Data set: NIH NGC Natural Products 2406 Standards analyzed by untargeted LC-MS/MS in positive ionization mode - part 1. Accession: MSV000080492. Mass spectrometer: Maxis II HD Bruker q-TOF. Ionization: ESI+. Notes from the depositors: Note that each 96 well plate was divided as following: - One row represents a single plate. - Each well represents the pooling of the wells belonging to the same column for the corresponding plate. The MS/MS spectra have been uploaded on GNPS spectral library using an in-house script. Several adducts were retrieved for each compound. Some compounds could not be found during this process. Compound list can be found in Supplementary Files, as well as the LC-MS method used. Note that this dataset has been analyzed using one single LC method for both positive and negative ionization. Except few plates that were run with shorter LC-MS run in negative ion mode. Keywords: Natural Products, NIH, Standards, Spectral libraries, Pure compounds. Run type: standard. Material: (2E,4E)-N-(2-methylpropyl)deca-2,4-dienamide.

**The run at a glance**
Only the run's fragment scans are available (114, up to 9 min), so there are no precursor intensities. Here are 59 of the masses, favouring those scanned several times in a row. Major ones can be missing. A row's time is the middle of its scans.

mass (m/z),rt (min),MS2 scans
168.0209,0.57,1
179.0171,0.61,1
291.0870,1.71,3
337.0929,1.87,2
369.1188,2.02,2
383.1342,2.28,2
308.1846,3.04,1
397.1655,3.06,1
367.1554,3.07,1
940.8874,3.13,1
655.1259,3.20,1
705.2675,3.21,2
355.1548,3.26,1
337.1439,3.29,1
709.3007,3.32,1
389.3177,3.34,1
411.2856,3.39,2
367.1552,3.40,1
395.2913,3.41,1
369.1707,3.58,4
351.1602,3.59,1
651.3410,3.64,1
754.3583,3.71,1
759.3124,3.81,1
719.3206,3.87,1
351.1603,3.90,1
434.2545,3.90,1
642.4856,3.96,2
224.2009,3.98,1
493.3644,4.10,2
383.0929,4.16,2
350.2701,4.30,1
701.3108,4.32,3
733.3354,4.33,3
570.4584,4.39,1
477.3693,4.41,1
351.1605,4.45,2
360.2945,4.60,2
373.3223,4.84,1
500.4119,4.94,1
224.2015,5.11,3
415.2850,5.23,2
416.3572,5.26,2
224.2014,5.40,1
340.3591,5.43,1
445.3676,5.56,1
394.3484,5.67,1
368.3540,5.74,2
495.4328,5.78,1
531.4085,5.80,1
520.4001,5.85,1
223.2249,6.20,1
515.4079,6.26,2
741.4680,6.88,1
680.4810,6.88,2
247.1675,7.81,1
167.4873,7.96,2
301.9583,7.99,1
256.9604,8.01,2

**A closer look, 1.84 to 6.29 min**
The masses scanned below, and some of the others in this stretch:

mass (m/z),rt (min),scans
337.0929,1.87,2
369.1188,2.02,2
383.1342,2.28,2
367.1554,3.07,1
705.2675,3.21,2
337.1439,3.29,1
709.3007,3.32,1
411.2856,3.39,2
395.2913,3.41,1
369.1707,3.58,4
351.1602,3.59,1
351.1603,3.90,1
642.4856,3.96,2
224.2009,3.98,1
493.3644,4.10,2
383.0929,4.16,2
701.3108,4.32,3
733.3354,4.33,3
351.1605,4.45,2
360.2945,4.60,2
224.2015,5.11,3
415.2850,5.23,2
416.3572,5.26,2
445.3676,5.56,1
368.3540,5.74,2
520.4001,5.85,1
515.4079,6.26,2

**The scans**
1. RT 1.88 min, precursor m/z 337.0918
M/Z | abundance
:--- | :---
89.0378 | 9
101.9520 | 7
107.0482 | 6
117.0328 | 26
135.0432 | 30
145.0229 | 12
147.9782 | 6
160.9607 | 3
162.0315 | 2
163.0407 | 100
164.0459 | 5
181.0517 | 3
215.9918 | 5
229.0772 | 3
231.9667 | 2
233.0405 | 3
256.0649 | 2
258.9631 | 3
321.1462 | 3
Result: Ion C16H17O8+, likely [M+H]+ of C16H16O8; structure open. Estimated probability 0.77. Likely class: Cinnamic acids and derivatives.
Peaks: m/z 163.0407 C9H7O3+ (C7H10O5 lost); m/z 135.0432 C8H7O2+; m/z 117.0328 C8H5O+; m/z 107.0482 C7H7O+; m/z 89.0378 C7H5+
Possible structures for C16H16O8 [M+H]+ (probability): Dactylifric acid, O=C(C=Cc1ccc(O)c(O)c1)OC1C=C(C(=O)O)CC(O)C1O 14%; 3-Caffeoylquinic acid lactone, O=C(C=Cc1ccc(O)c(O)c1)OC1CC2(O)CC(OC2=O)C1O 9%; 4-o-caffeoylshikimic acid, O=C(C=Cc1ccc(O)c(O)c1)OC1C(O)C=C(C(=O)O)CC1O 7%; O=C(C=Cc1ccc(O)c(O)c1)OC12CC(O)C(O)C(C1)OC2=O 5%; not listed 65%

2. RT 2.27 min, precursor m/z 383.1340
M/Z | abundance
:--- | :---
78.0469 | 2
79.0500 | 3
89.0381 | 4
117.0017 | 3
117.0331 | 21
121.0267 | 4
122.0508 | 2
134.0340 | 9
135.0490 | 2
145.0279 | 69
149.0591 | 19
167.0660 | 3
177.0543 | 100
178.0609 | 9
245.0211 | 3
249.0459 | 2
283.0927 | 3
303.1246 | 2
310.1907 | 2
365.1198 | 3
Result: [M+H]+ of C18H22O9; a weak lead is Methyl 3-O-feruloylquinate, COC(=O)C1(O)CC(O)C(O)C(OC(=O)C=Cc2ccc(O)c(OC)c2)C1 or something close to it. Estimated probability 0.52.
Peaks: m/z 177.0543 C10H9O3+; m/z 149.0591 C9H9O2+; m/z 145.0279 C9H5O2+; m/z 121.0267 C7H5O2+; m/z 117.0331 C8H5O+; m/z 89.0381 C7H5+
Possible structures for C18H22O9 [M+H]+ (probability): Methyl 3-O-feruloylquinate, COC(=O)C1(O)CC(O)C(O)C(OC(=O)C=Cc2ccc(O)c(OC)c2)C1 20%; COC(=O)C1(O)CC(O)C(OC(=O)C=Cc2ccc(O)c(OC)c2)C(O)C1 11%; not listed 69%

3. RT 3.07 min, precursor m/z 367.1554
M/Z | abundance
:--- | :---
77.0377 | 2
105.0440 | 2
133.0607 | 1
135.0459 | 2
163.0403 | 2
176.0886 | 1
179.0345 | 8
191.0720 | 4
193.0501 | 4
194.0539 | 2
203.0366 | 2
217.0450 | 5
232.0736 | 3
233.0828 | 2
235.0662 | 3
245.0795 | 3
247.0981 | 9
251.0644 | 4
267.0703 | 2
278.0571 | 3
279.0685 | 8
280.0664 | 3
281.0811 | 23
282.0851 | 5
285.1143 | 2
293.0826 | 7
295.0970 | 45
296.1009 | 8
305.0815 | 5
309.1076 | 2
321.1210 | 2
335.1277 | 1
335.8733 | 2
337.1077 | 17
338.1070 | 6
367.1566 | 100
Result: Tentative composition C22H23O5+. Estimated probability 0.54.
Peaks: m/z 367.1566 C22H23O5+ (precursor); m/z 337.1077 C20H17O5+ (C2H6 lost); m/z 305.0815 C19H13O4+; m/z 295.0970 C18H15O4+ (C4H8O lost); m/z 293.0826 C18H13O4+ (C4H10O lost); m/z 281.0811 C17H13O4+ (C5H10O lost); m/z 279.0685 C17H11O4+ (C5H12O lost); m/z 247.0981 C14H15O4+ (C8H8O lost); m/z 245.0795 C14H13O4+ (C8H10O lost); m/z 233.0828 C13H13O4+ (C9H10O lost); m/z 193.0501 C10H9O4+ (C12H14O lost); m/z 191.0720 C11H11O3+ (C11H12O2 lost); m/z 179.0345 C9H7O4+ (C13H16O lost); m/z 163.0403 C9H7O3+

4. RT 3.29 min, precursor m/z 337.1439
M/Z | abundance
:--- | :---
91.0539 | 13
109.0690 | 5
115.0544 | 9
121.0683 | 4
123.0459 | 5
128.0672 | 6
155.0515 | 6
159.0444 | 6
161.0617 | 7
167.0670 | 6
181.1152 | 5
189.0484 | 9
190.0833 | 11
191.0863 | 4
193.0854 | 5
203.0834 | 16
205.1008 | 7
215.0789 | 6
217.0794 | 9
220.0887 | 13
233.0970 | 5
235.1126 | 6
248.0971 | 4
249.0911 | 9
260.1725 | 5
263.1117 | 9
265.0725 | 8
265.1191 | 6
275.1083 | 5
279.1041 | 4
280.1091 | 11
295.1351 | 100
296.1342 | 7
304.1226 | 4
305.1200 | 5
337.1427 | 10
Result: Ion C21H21O4+, likely [M+H]+ of C21H20O4; structure open. This scan alone may not settle the call. Estimated probability 0.89.
Peaks: m/z 337.1427 C21H21O4+ (precursor); m/z 305.1200 C20H17O3+ (CH4O lost); m/z 295.1351 C19H19O3+ (C2H2O lost); m/z 279.1041 C18H15O3+ (C3H6O lost); m/z 275.1083 C19H15O2+ (C2H6O2 lost); m/z 249.0911 C17H13O2+ (C4H8O2 lost); m/z 235.1126 C17H15O+ (C4H6O3 lost); m/z 233.0970 C17H13O+ (C4H8O3 lost); m/z 205.1008 C16H13+ (C5H8O4 lost); m/z 203.0834 C16H11+ (C5H10O4 lost); m/z 193.0854 C11H13O3+ (C10H8O lost); m/z 159.0444 C10H7O2+ (C11H14O2 lost); m/z 123.0459 C7H7O2+; m/z 115.0544 C9H7+; m/z 91.0539 C7H7+

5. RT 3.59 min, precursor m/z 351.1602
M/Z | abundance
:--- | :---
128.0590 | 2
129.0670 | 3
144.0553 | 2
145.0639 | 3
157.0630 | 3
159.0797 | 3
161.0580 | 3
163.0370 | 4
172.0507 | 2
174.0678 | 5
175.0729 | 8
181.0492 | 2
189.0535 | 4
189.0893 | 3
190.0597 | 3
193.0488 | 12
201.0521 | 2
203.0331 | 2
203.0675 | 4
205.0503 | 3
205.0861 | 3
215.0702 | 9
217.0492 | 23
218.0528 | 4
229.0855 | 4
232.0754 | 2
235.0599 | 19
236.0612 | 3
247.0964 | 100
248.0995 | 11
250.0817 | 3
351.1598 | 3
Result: Ion C22H23O4+, likely [M+H]+ of C22H22O4; structure open. Estimated probability 0.82. Likely class: Flavonoids.
Peaks: m/z 351.1598 C22H23O4+ (precursor); m/z 247.0964 C14H15O4+ (C8H8 lost); m/z 229.0855 C14H13O3+ (C8H10O lost); m/z 217.0492 C12H9O4+ (C10H14 lost); m/z 215.0702 C13H11O3+ (C9H12O lost); m/z 193.0488 C10H9O4+ (C12H14 lost)

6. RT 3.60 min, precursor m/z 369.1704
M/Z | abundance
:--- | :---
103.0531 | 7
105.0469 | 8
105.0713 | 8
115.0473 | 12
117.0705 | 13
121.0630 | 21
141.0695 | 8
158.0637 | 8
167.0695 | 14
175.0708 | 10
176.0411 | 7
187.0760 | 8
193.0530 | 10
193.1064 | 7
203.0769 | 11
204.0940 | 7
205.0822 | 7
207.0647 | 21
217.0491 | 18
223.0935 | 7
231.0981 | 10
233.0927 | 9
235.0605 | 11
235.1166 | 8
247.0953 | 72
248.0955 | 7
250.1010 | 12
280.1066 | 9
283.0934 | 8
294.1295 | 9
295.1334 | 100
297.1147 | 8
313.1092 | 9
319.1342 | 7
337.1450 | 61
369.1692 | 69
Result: Tentatively COc1cc(OC)c2c(c1C=CC(C)(C)O)OC(c1ccccc1)CC2=O (C22H24O5, [M+H]+). This scan alone may not settle the call. Estimated probability 0.51.
Peaks: m/z 369.1692 C22H25O5+ (precursor); m/z 337.1450 C21H21O4+ (CH4O lost); m/z 319.1342 C21H19O3+; m/z 313.1092 C18H17O5+ (C4H8 lost); m/z 297.1147 C18H17O4+ (C4H8O lost); m/z 295.1334 C19H19O3+ (C3H6O2 lost); m/z 283.0934 C17H15O4+ (C5H10O lost); m/z 247.0953 C14H15O4+ (C8H10O lost); m/z 235.0605 C12H11O5+ (C10H14 lost); m/z 217.0491 C12H9O4+ (C10H16O lost); m/z 207.0647 C11H11O4+ (C11H14O lost); m/z 193.1064 C8H17O5+ (C14H8 lost); m/z 187.0760 C12H11O2+ (C10H14O3 lost); m/z 167.0695 C9H11O3+; m/z 141.0695 C11H9+; m/z 121.0630 C8H9O+; m/z 117.0705 C9H9+; m/z 105.0713 C8H9+; m/z 103.0531 C8H7+
Possible structures for C22H24O5 [M+H]+ (probability): COc1cc(OC)c2c(c1C=CC(C)(C)O)OC(c1ccccc1)CC2=O 51%; COc1cc2c(c(OC)c1C=CC(C)(C)O)C(=O)CC(c1ccccc1)O2 (in silico) 3%; not listed 46%

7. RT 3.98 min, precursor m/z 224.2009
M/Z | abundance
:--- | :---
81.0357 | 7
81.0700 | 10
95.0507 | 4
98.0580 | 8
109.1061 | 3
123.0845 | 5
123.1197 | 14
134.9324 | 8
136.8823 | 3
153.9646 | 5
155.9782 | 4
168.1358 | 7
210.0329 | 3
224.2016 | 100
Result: The ion is C14H26NO+.

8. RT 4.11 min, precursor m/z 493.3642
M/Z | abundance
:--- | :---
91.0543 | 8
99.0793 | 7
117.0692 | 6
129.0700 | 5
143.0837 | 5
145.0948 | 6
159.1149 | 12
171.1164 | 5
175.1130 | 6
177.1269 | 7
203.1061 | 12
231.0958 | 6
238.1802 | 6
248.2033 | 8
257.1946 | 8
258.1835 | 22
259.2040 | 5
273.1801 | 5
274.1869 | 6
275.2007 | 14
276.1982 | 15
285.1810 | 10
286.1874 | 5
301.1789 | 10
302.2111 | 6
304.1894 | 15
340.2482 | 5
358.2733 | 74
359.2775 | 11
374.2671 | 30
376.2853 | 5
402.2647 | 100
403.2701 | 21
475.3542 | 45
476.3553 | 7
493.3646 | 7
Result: Tentative composition C28H49N2O5+. Estimated probability 0.66.
Peaks: m/z 493.3646 C28H49N2O5+ (precursor); m/z 475.3542 C28H47N2O4+ (H2O lost); m/z 376.2853 C23H38NO3+ (C5H11NO2 lost); m/z 374.2671 C23H36NO3+ (C5H13NO2 lost); m/z 358.2733 C23H36NO2+ (C5H13NO3 lost); m/z 340.2482 C19H34NO4+ (C9H15NO lost); m/z 304.1894 C18H26NO3+ (C10H23NO2 lost); m/z 302.2111 C19H28NO2+ (C9H21NO3 lost); m/z 301.1789 C14H25N2O5+ (C14H24 lost); m/z 285.1810 C14H25N2O4+; m/z 276.1982 C17H26NO2+; m/z 275.2007 C18H27O2+; m/z 273.1801 C13H25N2O4+; m/z 258.1835 C17H24NO+; m/z 248.2033 C16H26NO+; m/z 238.1802 C14H24NO2+; m/z 231.0958 C9H15N2O5+; m/z 203.1061 C13H15O2+; m/z 177.1269 C12H17O+; m/z 175.1130 C12H15O+; m/z 171.1164 C13H15+; m/z 143.0837 C11H11+; m/z 129.0700 C10H9+; m/z 117.0692 C9H9+; m/z 99.0793 C6H11O+; m/z 91.0543 C7H7+
Possible structures for C28H48N2O5 [M+H]+ (probability): CCCCNC(=O)C(C)CC(O)C(N)CC(Cc1ccc(C(C)(C)C)c(OCC(=O)O)c1)C(C)C 11%; CCCCC(O)C1C=CC(C(=O)NCC(C)C)C(C=CC(=O)NCC(C)C)C1CCCCC(=O)O (in silico) 4%; not listed 85%

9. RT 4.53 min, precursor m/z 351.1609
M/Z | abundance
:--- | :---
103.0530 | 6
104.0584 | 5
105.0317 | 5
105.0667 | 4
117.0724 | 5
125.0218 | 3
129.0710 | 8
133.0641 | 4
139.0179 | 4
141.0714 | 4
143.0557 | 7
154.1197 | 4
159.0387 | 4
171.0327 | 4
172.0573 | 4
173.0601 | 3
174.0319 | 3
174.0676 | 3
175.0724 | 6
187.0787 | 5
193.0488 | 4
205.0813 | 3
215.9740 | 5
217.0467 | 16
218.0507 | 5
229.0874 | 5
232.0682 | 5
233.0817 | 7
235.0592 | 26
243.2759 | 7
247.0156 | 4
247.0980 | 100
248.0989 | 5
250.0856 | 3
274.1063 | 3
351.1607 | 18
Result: Tentative composition C22H23O4+. Estimated probability 0.79. Likely class: Flavonoids.
Peaks: m/z 351.1607 C22H23O4+ (precursor); m/z 247.0980 C14H15O4+ (C8H8 lost); m/z 233.0817 C13H13O4+ (C9H10 lost); m/z 229.0874 C14H13O3+ (C8H10O lost); m/z 193.0488 C10H9O4+ (C12H14 lost); m/z 133.0641 C9H9O+; m/z 129.0710 C10H9+; m/z 105.0317 C7H5O+; m/z 103.0530 C8H7+

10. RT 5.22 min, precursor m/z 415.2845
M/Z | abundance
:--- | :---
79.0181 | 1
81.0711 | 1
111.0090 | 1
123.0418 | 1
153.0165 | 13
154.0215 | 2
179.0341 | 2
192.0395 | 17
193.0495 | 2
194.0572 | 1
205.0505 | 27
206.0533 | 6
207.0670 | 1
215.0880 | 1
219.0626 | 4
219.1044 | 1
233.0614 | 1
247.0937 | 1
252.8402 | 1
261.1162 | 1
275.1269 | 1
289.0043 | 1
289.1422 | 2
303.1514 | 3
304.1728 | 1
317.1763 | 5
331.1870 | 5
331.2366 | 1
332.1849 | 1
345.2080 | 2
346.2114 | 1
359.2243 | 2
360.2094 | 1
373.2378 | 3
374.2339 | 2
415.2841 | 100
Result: Tentative composition C26H39O4+. Estimated probability 0.56.
Peaks: m/z 415.2841 C26H39O4+ (precursor); m/z 373.2378 C23H33O4+ (C3H6 lost); m/z 359.2243 C22H31O4+ (C4H8 lost); m/z 345.2080 C21H29O4+ (C5H10 lost); m/z 331.1870 C20H27O4+ (C6H12 lost); m/z 317.1763 C19H25O4+ (C7H14 lost); m/z 289.1422 C17H21O4+ (C9H18 lost); m/z 275.1269 C16H19O4+ (C10H20 lost); m/z 247.0937 C14H15O4+ (C12H24 lost); m/z 207.0670 C11H11O4+; m/z 205.0505 C11H9O4+; m/z 193.0495 C10H9O4+; m/z 179.0341 C9H7O4+; m/z 153.0165 C7H5O4+

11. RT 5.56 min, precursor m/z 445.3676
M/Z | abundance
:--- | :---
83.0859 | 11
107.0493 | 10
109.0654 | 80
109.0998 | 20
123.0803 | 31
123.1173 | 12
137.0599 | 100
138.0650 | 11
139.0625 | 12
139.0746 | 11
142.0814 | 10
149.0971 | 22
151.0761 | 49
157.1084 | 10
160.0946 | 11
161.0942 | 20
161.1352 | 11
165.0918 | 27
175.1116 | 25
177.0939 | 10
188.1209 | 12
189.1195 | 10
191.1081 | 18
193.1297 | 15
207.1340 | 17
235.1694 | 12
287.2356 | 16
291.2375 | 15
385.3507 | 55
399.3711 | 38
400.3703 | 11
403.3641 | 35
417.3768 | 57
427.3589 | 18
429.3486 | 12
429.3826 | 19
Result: Tentative composition C29H49O3+. Estimated probability 0.54.
Peaks: m/z 427.3589 C29H47O2+ (H2O lost); m/z 417.3768 C28H49O2+ (CO lost); m/z 385.3507 C27H45O+ (C2H4O2 lost); m/z 287.2356 C20H31O+ (C9H18O2 lost); m/z 235.1694 C15H23O2+; m/z 191.1081 C12H15O2+; m/z 175.1116 C12H15O+; m/z 165.0918 C10H13O2+; m/z 161.0942 C11H13O+; m/z 151.0761 C9H11O2+; m/z 149.0971 C10H13O+; m/z 139.0746 C8H11O2+; m/z 137.0599 C8H9O2+; m/z 123.1173 C9H15+; m/z 123.0803 C8H11O+; m/z 109.0998 C8H13+; m/z 109.0654 C7H9O+; m/z 107.0493 C7H7O+; m/z 83.0859 C6H11+

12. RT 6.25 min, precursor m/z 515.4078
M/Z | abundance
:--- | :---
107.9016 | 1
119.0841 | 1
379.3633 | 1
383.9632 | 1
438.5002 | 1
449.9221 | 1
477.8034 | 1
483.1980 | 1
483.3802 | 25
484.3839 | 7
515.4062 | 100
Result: Tentatively COC(C)(C)CCCC(C)(O)C1CCC2(C)C1C(O)CC1C3(C)CCC(O)C(C)(C)C3CCC12C (C31H56O4, [M+Na]+). Estimated probability 0.63.
Peaks: m/z 515.4062 C31H56NaO4+ (precursor); m/z 483.3802 C30H52NaO3+ (CH4O lost)
Possible structures for C31H56O4 [M+Na]+ (probability): COC(C)(C)CCCC(C)(O)C1CCC2(C)C1C(O)CC1C3(C)CCC(O)C(C)(C)C3CCC12C 63%; not listed 37%

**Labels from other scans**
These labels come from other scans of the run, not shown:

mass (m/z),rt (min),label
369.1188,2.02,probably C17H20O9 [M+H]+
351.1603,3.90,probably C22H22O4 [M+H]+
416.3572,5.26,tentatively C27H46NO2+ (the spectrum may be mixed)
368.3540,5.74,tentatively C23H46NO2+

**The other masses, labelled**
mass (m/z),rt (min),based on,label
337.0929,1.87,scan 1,probably C16H16O8 [M+H]+
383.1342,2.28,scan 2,"tentatively Methyl 3-O-feruloylquinate or an isomer, C18H22O9 [M+H]+"
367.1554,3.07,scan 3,tentatively C22H23O5+
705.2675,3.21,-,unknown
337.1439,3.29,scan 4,probably C21H20O4 [M+H]+
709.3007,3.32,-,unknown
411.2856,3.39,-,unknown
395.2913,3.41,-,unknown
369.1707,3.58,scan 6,"tentatively COc1cc(OC)c2c(c1C=CC(C)(C)O)OC(c1ccccc1)CC2=O, C22H24O5 [M+H]+"
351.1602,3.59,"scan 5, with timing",probably [M+H-H2O]+ of the molecule that gives 369.1707 (C22H24O5)
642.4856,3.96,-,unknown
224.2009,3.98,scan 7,probably C14H26NO+
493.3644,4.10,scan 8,tentatively C28H49N2O5+
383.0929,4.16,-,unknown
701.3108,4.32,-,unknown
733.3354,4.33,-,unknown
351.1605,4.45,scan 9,tentatively C22H23O4+
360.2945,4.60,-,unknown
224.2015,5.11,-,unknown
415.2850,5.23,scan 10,tentatively C26H39O4+
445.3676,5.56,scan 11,tentatively C29H49O3+
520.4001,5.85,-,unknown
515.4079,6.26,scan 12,"tentatively COC(C)(C)CCCC(C)(O)C1CCC2(C)C1C(O)CC1C3(C)CCC(O)C(C)(C)C3CCC12C, C31H56O4 [M+Na]+"

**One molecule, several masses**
- At 3.58 min, 2 masses probably come from one molecule, tentatively COc1cc(OC)c2c(c1C=CC(C)(C)O)OC(c1ccccc1)CC2=O (C22H24O5): 369.1707 [M+H]+ and 351.1602 [M+H-H2O]+.